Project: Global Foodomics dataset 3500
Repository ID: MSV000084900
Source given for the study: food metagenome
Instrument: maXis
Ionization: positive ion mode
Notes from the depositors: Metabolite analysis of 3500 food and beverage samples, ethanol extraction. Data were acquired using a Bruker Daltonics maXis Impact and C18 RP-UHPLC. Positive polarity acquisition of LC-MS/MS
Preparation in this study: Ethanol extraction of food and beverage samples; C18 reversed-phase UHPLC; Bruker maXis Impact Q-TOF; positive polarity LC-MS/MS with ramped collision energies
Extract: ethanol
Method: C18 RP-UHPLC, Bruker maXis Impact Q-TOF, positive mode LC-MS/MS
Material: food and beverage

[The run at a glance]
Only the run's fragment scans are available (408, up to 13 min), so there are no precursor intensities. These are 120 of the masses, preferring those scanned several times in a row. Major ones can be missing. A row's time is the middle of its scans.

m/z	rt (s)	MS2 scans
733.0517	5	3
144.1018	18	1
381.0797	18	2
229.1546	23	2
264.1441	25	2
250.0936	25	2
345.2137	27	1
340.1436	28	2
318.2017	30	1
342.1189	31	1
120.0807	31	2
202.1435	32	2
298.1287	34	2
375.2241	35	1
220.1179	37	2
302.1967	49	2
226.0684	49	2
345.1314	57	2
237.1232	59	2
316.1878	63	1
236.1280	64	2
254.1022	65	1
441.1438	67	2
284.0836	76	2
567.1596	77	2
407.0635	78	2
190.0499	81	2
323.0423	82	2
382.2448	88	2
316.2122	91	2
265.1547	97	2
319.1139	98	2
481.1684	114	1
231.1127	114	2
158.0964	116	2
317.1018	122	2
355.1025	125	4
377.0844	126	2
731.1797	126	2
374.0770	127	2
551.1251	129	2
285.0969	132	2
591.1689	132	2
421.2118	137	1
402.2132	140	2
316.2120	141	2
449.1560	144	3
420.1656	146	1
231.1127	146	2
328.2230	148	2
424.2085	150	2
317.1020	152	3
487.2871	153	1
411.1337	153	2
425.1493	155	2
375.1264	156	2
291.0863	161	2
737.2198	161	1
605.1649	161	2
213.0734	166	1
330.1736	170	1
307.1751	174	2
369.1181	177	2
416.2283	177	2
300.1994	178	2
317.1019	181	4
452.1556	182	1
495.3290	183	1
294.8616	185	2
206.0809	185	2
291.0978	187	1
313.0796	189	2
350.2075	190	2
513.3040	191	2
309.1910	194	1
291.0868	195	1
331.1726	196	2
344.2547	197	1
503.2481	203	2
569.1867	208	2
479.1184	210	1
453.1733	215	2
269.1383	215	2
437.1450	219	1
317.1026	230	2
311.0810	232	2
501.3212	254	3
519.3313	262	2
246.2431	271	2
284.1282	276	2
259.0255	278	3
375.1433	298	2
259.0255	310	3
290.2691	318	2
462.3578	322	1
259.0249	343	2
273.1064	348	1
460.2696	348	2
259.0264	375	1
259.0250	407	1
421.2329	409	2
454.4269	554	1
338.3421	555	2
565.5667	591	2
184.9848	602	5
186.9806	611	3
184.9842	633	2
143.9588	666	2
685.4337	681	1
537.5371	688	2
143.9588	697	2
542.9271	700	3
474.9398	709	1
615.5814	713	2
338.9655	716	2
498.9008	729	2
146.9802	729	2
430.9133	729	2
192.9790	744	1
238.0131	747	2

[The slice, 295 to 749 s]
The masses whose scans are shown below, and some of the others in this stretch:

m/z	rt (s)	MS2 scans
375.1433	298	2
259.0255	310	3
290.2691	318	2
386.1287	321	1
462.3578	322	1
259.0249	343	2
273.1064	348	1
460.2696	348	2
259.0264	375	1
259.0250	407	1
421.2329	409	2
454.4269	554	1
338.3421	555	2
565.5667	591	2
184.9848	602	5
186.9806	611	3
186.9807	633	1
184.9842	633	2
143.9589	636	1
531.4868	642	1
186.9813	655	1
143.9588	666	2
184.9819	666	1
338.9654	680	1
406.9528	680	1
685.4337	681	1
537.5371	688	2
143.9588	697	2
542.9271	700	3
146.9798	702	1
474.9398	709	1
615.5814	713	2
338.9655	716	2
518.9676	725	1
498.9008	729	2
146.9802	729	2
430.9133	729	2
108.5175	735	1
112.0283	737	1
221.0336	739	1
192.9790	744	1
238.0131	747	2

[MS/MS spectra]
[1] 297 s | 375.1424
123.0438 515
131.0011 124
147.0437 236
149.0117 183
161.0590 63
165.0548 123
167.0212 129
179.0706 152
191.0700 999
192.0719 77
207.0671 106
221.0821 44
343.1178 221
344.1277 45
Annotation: Assigned product ions: 191.0700 C11H11O3+, 147.0437 C9H7O2+, 123.0438 C7H7O2+. C20H23O7+; most likely C20H22O7 as [M+H]+. No structure assigned. (p = 0.91)

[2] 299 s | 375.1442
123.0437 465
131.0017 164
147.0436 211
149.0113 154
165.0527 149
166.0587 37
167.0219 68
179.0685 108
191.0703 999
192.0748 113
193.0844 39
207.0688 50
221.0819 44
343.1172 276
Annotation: Losses from the precursor: CH4O to 343.1172. Fragments with one fitting formula: 123.0437 C7H7O2+. Formula: undetermined. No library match.

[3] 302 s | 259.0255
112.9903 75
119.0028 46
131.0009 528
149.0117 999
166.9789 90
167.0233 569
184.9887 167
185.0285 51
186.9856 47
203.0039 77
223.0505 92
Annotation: Likely metal adduct ion. (p = 0.82)

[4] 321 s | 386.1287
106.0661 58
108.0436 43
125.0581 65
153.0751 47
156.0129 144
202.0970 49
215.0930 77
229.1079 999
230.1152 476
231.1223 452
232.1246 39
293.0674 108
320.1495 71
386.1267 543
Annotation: C18H20N5O3S+; most likely C18H19N5O3S as [M+H]+. No structure assigned. (p = 0.99).
Candidates for C18H19N5O3S [M+H]+, with the chance of each: Nc1ccc(S(=O)(=O)Nc2nc3ccccc3nc2N2CCOCC2)cc1 0.11; none of these 0.89

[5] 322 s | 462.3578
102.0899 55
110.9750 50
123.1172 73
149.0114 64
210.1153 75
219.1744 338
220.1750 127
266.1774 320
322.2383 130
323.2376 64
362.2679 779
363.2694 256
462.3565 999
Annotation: C28H48NO4+; most likely C28H47NO4 as [M+H]+. No structure assigned. (p = 0.94).
Candidates for C28H47NO4 [M+H]+, with the chance of each: CC(C)(C)c1cc(CCC(=O)OCCN2C(C)(C)CC(O)CC2(C)C)cc(C(C)(C)C)c1O (in silico) 0.21; CC(C)(C)c1cc(CCC(=O)OC2CC(C)(C)N(CCO)C(C)(C)C2)cc(C(C)(C)C)c1O 0.04; CCCCc1cc(CCC(=O)OCCN2C(C)(C)CC(O)CC2(C)C)cc(CCCC)c1O 0.04; none of these 0.71

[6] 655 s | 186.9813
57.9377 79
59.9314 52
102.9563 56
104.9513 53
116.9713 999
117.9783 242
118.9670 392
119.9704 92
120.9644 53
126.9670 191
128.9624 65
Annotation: Likely inorganic or metal-containing ion. (p = 0.80)

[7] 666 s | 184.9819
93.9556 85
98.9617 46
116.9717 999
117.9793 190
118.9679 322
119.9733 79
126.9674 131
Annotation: Likely inorganic or metal-containing ion. (p = 0.80)

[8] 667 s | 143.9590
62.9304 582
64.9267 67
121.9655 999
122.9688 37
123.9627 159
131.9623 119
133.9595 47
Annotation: Likely inorganic or metal-containing ion. (p = 0.80)

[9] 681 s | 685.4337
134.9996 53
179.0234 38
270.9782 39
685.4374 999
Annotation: [M+Na]+ of C42H63O4P; best candidate, uncertain: Tris(2,4-di-tert-butylphenyl)phosphate, CC(C)(C)c1ccc(OP(=O)(Oc2ccc(C(C)(C)C)cc2C(C)(C)C)Oc2ccc(C(C)(C)C)cc2C(C)(C)C)c(C(C)(C)C)c1. This ion alone may not settle the call. (p = 0.64)

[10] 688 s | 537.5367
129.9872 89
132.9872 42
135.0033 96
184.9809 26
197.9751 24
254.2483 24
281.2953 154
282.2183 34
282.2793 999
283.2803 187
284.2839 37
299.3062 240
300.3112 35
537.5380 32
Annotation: [M+H]+ of C34H68N2O2; a weak lead is N-[2-(hexadecanoylamino)ethyl]hexadecanamide, CCCCCCCCCCCCCCCC(=O)NCCNC(=O)CCCCCCCCCCCCCCC or something close to it. This scan alone may not settle the call. (p = 0.63)

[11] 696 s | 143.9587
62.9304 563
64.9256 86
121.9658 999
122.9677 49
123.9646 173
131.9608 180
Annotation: Likely inorganic or metal-containing ion. (p = 0.80)

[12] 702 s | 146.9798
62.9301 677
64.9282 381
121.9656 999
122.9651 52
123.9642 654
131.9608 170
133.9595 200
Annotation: Likely inorganic or metal-containing ion. (p = 0.80)

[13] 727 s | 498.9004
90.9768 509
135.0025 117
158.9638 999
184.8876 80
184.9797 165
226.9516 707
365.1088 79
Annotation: Likely salt cluster ion. (p = 0.96)

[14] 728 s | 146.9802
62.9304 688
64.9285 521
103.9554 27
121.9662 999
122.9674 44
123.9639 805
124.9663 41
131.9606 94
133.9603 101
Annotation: Likely inorganic or metal-containing ion. (p = 0.80)

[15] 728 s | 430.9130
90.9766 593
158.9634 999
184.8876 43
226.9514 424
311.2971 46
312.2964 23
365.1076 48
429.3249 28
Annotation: Likely salt cluster ion. (p = 0.84)

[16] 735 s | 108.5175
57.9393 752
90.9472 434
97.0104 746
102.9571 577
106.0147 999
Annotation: Likely inorganic or metal-containing ion. This scan alone may not settle the call. (p = 0.78)

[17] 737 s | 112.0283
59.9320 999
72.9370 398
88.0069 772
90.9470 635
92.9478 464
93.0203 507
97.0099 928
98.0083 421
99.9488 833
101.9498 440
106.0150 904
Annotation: Likely inorganic or metal-containing ion. This scan alone may not settle the call. (p = 0.69)

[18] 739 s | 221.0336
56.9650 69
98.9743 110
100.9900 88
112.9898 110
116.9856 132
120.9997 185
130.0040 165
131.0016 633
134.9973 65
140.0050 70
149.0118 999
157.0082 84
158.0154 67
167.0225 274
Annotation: Probably not a sample metabolite as such: calcium adduct ion, CaC6H13O6+. (p = 0.74)

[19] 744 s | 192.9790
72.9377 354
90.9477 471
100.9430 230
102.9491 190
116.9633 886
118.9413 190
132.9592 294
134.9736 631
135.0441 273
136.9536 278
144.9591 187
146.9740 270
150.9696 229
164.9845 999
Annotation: Likely inorganic or metal-containing ion. (p = 0.80)

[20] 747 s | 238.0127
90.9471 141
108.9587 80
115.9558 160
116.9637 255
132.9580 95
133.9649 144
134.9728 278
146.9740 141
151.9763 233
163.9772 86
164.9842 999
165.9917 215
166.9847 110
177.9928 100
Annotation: Likely inorganic or metal-containing ion. (p = 0.80)

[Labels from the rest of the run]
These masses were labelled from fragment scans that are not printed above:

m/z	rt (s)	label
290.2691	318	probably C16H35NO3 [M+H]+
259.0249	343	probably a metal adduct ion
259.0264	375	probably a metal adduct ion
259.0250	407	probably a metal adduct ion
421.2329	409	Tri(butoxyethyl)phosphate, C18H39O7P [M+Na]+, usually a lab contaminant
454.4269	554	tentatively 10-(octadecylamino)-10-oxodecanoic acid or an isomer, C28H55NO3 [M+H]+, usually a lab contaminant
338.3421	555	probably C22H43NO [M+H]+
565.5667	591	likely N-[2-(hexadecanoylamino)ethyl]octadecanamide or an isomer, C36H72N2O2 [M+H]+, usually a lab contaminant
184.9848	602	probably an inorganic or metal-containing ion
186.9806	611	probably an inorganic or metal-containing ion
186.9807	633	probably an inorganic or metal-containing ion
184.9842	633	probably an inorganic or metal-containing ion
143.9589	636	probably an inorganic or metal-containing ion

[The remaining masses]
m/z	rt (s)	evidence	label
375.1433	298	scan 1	probably C20H22O7 [M+H]+
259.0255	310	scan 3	probably a metal adduct ion
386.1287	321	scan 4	probably C18H19N5O3S [M+H]+
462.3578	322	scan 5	probably C28H47NO4 [M+H]+
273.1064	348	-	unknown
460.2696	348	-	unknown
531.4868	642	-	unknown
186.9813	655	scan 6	probably an inorganic or metal-containing ion
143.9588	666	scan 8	probably an inorganic or metal-containing ion
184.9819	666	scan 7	probably an inorganic or metal-containing ion
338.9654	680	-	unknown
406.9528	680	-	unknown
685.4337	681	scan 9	tentatively Tris(2,4-di-tert-butylphenyl)phosphate, C42H63O4P [M+Na]+, usually a lab contaminant
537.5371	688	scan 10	tentatively N-[2-(hexadecanoylamino)ethyl]hexadecanamide or an isomer, C34H68N2O2 [M+H]+, usually a lab contaminant
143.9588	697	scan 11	probably an inorganic or metal-containing ion
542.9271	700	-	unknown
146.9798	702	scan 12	probably an inorganic or metal-containing ion
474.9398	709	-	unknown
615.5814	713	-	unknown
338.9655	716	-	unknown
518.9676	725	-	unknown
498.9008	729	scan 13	probably a salt cluster ion
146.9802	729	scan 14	probably an inorganic or metal-containing ion
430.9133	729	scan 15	probably a salt cluster ion
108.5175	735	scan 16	probably an inorganic or metal-containing ion
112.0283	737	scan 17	probably an inorganic or metal-containing ion
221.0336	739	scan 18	probably a calcium adduct ion
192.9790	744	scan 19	probably an inorganic or metal-containing ion
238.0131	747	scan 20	probably an inorganic or metal-containing ion